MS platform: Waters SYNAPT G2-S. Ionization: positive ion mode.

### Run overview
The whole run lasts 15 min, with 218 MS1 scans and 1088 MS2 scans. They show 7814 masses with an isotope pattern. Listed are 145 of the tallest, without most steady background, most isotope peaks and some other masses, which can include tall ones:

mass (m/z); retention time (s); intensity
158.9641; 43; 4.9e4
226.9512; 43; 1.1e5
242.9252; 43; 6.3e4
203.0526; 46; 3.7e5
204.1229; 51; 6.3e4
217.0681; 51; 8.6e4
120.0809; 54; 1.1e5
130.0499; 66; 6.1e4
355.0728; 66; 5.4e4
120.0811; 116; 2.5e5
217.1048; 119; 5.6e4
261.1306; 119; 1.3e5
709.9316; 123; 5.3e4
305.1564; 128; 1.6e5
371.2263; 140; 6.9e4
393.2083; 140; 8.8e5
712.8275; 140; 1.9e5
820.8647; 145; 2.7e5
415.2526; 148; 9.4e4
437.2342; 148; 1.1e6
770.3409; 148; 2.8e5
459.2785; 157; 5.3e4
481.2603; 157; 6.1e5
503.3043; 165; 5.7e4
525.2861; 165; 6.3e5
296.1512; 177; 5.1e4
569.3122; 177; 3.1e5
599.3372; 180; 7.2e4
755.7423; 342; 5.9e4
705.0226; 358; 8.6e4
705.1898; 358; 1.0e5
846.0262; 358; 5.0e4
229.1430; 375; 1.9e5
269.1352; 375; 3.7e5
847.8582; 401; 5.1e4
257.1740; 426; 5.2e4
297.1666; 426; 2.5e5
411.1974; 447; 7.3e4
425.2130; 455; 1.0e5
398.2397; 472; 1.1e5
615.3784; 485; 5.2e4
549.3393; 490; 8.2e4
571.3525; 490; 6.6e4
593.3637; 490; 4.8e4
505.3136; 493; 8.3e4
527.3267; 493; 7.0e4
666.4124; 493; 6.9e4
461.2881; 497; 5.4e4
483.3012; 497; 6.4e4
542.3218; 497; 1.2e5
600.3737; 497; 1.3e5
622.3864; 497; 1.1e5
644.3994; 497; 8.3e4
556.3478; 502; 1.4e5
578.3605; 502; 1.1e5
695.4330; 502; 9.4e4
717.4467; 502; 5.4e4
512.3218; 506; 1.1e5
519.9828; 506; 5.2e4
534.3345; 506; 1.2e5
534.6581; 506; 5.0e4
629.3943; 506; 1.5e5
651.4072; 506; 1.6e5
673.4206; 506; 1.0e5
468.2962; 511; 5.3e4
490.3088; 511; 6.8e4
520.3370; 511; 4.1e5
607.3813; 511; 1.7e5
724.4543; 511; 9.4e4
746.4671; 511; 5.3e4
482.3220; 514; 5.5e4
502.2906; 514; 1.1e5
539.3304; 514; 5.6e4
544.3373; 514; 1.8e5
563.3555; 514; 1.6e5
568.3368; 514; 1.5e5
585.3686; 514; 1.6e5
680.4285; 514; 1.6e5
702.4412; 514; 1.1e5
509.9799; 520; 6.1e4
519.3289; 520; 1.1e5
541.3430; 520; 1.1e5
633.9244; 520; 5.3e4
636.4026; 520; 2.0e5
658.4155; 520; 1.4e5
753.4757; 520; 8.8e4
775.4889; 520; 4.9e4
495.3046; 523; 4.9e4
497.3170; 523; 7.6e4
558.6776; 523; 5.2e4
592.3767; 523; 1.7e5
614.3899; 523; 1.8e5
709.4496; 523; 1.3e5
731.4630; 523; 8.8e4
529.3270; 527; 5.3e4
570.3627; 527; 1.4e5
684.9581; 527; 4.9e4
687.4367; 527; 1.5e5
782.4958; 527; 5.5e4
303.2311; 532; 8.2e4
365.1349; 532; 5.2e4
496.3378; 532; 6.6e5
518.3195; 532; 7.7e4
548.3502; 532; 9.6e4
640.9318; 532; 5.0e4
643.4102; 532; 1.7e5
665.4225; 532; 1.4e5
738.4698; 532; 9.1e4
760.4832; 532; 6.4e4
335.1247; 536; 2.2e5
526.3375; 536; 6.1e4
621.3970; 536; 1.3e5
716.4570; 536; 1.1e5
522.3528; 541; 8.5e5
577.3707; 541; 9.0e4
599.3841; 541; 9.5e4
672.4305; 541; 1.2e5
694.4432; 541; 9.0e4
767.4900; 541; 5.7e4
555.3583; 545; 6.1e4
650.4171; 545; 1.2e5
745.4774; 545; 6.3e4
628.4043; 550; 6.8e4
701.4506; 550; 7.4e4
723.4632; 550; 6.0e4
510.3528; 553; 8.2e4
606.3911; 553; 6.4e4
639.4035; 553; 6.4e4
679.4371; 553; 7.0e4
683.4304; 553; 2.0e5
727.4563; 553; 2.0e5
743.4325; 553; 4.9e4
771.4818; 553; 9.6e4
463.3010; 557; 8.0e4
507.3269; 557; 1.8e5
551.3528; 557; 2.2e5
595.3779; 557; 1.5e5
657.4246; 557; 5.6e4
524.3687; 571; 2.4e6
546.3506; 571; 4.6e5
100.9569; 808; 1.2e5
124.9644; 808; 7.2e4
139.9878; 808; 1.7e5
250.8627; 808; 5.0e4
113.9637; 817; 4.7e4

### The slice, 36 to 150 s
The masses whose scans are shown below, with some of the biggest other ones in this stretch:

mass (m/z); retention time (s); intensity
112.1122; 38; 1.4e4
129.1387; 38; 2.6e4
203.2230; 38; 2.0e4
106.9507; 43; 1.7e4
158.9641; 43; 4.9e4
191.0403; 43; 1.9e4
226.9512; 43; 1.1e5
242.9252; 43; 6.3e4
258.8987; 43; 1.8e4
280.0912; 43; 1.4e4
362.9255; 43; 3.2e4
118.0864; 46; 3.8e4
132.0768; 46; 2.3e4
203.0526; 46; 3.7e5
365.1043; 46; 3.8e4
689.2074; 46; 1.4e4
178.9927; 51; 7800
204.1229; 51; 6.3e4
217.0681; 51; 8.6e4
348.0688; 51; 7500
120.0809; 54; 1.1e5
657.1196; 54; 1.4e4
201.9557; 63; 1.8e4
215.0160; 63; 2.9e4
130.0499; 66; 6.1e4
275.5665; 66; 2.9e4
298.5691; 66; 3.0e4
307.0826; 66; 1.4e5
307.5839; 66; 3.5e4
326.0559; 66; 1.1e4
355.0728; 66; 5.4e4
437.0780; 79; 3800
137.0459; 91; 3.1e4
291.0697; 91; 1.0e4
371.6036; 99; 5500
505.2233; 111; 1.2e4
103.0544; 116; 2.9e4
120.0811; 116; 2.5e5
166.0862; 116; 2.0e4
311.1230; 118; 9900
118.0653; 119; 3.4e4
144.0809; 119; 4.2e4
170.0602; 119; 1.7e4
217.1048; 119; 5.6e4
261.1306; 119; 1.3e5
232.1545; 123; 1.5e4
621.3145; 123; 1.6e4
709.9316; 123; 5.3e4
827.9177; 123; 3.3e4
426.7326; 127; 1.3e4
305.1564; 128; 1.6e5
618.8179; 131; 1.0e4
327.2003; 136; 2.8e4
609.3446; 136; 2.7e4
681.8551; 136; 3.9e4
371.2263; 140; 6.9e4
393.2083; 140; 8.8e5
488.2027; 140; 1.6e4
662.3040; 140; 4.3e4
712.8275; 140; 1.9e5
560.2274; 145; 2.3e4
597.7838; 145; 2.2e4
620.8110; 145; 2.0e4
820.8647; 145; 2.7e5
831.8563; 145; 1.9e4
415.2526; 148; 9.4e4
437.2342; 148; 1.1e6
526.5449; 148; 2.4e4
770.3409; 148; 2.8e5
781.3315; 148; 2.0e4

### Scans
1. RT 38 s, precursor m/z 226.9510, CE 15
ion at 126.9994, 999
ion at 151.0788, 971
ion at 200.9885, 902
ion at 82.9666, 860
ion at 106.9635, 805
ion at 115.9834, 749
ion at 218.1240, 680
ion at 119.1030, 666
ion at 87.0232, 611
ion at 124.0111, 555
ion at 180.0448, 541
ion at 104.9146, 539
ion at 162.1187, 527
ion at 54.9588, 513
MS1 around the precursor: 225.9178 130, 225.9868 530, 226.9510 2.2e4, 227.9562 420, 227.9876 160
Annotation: Reads as salt cluster ion. This scan alone may not settle the call. Estimated probability 0.95.

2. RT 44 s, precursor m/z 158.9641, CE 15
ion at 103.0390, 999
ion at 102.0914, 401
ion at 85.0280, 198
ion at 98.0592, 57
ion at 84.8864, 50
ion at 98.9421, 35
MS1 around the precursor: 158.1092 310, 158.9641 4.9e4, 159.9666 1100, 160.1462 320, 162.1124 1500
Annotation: No annotation.

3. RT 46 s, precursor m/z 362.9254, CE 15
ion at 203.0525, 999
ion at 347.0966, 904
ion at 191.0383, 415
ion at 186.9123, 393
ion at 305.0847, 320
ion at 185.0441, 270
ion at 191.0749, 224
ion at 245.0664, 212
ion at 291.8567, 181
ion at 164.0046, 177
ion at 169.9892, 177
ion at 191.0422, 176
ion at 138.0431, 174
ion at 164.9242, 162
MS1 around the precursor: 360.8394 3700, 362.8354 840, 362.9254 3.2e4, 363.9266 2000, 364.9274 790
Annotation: Reads as salt cluster ion. This scan alone may not settle the call. Estimated probability 0.92.

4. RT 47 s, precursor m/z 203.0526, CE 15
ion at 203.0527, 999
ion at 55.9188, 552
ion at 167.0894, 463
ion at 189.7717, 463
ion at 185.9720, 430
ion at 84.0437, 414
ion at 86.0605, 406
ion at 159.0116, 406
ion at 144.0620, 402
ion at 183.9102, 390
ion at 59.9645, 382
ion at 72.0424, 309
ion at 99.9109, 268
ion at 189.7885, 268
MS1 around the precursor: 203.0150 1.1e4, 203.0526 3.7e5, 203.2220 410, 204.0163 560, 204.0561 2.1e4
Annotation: Best ion formula, uncertain: C6H12NaO6+. Possibly formed in the source. Much of the strong signal is not assigned to this ion.

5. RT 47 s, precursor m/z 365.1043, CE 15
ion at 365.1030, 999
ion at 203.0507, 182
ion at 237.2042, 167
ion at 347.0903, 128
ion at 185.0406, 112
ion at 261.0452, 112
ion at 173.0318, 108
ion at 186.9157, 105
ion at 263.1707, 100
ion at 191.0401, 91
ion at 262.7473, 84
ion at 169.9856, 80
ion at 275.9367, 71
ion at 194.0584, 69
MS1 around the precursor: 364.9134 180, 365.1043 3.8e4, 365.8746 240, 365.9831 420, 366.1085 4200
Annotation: Best ion formula, uncertain: C12H22NaO11+.

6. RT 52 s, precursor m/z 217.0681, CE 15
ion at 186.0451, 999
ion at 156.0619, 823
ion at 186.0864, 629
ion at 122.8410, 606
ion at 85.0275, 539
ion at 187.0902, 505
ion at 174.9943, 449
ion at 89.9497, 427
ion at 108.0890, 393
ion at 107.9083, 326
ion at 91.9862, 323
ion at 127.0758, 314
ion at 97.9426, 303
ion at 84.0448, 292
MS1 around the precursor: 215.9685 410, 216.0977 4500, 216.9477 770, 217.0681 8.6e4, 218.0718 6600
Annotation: Precursor loses C5H8O4 to 85.0275.

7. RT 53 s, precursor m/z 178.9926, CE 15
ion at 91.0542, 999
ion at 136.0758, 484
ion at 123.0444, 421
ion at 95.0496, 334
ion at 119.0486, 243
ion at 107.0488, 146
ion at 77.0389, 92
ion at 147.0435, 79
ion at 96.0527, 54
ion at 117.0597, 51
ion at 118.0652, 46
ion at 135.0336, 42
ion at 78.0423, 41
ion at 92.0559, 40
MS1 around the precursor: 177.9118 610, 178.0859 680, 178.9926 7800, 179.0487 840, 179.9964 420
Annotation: Unknown.

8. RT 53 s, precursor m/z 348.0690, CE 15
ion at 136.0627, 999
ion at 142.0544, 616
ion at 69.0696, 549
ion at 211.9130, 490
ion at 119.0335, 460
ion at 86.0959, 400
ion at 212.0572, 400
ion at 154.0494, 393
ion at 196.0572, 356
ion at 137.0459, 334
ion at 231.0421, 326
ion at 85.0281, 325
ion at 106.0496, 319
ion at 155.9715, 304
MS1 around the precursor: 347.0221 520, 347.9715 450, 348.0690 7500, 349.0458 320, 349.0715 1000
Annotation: Best ion formula, uncertain: C10H15N5O7P+. This scan alone may not settle the call. Estimated probability 0.83.

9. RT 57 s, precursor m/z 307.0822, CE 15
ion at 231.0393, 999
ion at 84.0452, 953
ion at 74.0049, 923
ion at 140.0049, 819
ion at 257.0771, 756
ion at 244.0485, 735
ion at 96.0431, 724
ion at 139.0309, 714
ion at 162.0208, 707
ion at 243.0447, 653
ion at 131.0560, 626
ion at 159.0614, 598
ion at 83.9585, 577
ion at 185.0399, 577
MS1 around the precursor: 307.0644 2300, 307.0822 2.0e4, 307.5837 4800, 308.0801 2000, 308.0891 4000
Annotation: Reads as multiply charged ion. Another ion of the same compound would help confirm this. Estimated probability 0.90.

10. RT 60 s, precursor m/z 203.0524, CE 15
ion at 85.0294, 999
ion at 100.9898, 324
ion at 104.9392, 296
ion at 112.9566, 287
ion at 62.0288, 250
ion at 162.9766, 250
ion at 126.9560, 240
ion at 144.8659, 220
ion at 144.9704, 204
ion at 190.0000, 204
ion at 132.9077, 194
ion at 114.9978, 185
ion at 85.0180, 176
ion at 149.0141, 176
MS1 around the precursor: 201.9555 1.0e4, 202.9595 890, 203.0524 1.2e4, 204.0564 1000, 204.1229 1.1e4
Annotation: No annotation.

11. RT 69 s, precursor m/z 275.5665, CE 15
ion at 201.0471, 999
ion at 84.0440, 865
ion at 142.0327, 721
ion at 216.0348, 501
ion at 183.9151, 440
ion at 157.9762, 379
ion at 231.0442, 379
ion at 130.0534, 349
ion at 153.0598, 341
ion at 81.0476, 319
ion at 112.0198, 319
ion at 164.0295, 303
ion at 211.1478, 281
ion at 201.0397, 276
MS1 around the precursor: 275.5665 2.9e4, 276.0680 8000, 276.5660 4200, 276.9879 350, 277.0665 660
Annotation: Reads as multiply charged ion. Another ion of the same compound would help confirm this. Estimated probability 0.90.

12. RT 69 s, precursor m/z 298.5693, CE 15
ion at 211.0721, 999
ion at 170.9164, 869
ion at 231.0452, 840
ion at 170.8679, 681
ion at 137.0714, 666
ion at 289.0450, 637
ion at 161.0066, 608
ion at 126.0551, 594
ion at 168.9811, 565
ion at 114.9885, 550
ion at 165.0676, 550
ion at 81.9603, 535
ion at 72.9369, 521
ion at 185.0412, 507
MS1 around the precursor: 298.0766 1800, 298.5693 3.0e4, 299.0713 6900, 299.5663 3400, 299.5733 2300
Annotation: Reads as multiply charged ion. Another ion of the same compound would help confirm this. Estimated probability 0.90.

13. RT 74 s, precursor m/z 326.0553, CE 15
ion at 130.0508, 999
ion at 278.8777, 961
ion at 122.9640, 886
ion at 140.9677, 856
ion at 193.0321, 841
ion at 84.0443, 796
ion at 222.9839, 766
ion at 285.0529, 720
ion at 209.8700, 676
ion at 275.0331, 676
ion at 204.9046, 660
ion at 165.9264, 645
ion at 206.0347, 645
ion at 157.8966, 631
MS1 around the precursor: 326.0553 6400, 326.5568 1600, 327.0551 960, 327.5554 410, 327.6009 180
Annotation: Reads as multiply charged ion. Another ion of the same compound would help confirm this. Estimated probability 0.90.

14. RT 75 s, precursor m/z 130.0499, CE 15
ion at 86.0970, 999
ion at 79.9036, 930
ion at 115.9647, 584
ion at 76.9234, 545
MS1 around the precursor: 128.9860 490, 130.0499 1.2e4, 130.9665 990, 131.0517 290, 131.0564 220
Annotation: Best ion formula, uncertain: C5H8NO3+. Much of the strong signal is not assigned to this ion.

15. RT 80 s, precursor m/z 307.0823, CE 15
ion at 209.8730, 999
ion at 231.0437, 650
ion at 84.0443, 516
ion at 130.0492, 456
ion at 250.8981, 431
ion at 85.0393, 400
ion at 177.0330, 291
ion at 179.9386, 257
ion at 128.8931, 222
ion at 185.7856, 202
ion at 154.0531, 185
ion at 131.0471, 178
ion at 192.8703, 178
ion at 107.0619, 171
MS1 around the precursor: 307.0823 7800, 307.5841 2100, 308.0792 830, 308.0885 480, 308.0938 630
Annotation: No annotation.

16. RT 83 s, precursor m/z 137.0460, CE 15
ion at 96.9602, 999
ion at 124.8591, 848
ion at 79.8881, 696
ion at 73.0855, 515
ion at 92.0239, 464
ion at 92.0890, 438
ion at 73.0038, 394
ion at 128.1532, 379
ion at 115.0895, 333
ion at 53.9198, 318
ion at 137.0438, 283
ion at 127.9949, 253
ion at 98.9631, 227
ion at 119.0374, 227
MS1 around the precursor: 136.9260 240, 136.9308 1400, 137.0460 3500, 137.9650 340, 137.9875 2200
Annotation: Ion formula C5H5N4O+; adduct and structure open. This scan alone may not settle the call. Much of the strong signal is not assigned to this ion.

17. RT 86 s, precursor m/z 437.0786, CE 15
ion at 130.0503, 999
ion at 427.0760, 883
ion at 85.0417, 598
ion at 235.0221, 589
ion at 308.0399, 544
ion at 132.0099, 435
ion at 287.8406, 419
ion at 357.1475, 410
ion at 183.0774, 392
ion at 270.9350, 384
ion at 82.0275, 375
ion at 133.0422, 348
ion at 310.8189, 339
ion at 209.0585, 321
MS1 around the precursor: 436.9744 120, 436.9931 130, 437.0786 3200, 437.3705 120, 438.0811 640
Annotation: Precursor loses C5H7NO3 to 308.0399.

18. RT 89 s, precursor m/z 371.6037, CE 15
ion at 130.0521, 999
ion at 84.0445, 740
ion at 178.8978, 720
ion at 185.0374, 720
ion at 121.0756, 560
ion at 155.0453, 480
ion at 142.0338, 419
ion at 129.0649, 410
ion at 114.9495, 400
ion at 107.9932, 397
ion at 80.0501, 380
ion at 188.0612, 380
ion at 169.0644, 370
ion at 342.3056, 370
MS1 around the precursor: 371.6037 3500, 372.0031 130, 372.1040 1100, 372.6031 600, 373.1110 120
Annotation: Reads as multiply charged ion. Another ion of the same compound would help confirm this. Estimated probability 0.90.

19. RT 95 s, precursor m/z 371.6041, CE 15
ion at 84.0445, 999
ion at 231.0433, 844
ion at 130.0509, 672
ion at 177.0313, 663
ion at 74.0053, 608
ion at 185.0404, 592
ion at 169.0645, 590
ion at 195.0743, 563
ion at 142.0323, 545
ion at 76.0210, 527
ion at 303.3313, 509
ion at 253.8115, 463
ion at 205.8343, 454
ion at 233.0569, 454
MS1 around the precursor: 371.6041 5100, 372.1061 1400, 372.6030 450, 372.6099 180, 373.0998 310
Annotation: Reads as multiply charged ion. Another ion of the same compound would help confirm this. Estimated probability 0.90.

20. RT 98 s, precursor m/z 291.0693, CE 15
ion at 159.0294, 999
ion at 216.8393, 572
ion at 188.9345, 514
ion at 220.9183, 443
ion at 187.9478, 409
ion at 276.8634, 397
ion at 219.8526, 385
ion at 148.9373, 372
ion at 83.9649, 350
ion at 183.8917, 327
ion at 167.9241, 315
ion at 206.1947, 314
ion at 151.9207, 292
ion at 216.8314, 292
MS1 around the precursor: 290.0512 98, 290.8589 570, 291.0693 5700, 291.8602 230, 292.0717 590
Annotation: Ion formula C10H12N4NaO5+; adduct and structure open. This scan alone may not settle the call. Much of the strong signal is not assigned to this ion.

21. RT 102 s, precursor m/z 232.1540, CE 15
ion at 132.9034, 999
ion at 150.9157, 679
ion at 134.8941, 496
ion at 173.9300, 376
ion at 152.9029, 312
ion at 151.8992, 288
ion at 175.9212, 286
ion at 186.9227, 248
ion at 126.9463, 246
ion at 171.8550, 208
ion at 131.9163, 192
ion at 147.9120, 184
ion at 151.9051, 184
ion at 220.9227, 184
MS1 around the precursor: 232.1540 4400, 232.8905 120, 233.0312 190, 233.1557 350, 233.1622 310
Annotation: Best ion formula, uncertain: C11H22NO4+. This scan alone may not settle the call. Much of the strong signal is not assigned to this ion.

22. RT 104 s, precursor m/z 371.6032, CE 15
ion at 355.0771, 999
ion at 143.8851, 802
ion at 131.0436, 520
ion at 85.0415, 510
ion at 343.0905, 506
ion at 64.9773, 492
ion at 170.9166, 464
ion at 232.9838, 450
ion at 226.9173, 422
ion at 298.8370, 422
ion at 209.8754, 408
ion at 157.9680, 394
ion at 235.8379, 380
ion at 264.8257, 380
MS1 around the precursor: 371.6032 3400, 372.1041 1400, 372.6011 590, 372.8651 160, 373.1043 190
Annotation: Reads as multiply charged ion. Another ion of the same compound would help confirm this. Estimated probability 0.90.

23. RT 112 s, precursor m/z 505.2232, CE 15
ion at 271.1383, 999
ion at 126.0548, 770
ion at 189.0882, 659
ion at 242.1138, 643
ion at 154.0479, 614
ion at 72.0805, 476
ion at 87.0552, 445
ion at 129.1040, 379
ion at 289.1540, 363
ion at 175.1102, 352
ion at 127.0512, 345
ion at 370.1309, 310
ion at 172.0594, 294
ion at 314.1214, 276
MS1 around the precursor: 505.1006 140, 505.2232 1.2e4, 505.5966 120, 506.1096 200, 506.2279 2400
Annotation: No confident match or formula.

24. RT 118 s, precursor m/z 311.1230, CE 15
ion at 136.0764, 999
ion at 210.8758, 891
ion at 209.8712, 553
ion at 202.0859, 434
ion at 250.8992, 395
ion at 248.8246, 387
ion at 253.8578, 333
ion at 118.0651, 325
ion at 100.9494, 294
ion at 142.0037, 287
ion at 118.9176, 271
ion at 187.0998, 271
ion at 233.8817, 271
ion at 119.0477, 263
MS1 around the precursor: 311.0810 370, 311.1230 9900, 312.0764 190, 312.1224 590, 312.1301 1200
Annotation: Unassigned.

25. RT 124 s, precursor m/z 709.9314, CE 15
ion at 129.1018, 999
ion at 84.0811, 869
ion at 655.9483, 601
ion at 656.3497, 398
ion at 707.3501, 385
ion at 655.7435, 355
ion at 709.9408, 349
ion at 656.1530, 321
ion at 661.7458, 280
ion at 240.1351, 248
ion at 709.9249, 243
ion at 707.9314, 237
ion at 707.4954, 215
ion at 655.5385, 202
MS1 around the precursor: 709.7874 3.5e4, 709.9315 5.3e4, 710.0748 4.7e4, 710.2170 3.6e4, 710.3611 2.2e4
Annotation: No annotation. The spectrum may be mixed.

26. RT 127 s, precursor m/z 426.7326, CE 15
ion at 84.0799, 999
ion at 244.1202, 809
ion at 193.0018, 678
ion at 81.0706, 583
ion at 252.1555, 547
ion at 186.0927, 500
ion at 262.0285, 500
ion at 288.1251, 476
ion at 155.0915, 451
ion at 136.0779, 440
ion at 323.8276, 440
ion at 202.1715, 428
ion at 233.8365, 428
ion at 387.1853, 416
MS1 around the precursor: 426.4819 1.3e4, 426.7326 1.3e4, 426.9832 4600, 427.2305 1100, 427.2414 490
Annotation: Not annotated. The spectrum may be mixed.

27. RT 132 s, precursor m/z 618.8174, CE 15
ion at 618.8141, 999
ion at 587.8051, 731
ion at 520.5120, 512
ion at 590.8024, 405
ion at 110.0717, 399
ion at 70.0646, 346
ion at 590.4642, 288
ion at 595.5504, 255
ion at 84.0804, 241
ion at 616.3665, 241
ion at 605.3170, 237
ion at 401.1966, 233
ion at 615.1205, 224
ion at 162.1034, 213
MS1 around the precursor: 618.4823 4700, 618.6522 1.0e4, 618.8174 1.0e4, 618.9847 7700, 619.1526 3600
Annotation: No annotation. The spectrum may be mixed.

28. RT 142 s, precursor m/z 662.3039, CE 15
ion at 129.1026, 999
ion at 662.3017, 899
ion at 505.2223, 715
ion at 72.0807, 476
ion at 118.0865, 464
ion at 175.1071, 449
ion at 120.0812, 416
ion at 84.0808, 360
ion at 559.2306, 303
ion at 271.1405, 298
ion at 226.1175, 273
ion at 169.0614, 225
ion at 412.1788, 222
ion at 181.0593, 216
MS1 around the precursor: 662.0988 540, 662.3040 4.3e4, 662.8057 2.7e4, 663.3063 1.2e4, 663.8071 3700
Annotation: Unknown.

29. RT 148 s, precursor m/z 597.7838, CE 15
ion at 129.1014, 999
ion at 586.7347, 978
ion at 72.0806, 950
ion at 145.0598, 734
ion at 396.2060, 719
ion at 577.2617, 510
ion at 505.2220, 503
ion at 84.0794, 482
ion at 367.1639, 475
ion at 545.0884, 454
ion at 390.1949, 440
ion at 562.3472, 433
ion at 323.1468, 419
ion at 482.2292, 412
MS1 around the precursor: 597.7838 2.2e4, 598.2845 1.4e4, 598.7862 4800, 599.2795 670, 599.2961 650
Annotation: Not annotated.

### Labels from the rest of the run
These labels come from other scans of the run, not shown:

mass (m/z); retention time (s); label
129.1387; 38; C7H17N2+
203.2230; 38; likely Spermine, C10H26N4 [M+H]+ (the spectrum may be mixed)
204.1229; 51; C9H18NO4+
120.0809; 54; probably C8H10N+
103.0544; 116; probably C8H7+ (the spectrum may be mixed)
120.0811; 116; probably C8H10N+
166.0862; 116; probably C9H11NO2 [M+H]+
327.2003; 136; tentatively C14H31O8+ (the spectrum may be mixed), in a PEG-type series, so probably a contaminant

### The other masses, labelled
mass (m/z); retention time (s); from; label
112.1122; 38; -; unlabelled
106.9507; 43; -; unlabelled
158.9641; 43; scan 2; unlabelled
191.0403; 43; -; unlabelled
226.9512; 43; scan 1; probably a salt cluster ion
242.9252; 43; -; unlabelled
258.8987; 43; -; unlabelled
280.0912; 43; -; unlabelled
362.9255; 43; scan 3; probably a salt cluster ion
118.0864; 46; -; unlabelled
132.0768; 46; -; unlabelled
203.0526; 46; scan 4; tentatively C6H12NaO6+ (the spectrum may be mixed)
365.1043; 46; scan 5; tentatively C12H22NaO11+
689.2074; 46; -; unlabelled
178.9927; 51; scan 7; unlabelled
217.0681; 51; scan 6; unlabelled
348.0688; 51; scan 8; tentatively C10H15N5O7P+
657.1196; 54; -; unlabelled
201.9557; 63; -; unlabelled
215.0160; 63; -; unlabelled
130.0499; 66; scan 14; tentatively C5H8NO3+ (the spectrum may be mixed)
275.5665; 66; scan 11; probably a multiply charged ion
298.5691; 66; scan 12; probably a multiply charged ion
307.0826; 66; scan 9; probably a multiply charged ion
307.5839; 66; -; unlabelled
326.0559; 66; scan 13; probably a multiply charged ion
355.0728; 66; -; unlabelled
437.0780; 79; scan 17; unlabelled
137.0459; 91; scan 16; probably C5H5N4O+ (the spectrum may be mixed)
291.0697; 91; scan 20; probably C10H12N4NaO5+ (the spectrum may be mixed)
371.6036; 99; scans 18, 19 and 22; probably a multiply charged ion
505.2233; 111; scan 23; unlabelled
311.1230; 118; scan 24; unlabelled
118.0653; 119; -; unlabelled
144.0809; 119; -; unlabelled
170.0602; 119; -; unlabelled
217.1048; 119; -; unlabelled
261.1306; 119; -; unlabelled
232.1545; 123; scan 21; tentatively C11H22NO4+ (the spectrum may be mixed)
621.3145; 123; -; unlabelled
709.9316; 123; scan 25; unlabelled
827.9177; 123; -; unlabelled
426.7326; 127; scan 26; unlabelled
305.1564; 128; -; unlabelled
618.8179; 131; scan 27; unlabelled
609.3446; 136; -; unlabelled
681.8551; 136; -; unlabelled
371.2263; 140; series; likely a PEG-type polymer or detergent, in a series 44.026 Da apart in neutral mass
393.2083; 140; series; likely a PEG-type polymer or detergent, in a series 44.026 Da apart in neutral mass
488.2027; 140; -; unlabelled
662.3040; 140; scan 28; unlabelled
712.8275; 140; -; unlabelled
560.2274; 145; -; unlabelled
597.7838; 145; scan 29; unlabelled
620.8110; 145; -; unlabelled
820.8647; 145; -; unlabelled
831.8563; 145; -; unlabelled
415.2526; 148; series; likely a PEG-type polymer or detergent, in a series 44.026 Da apart in neutral mass
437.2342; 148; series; likely a PEG-type polymer or detergent, in a series 44.026 Da apart in neutral mass
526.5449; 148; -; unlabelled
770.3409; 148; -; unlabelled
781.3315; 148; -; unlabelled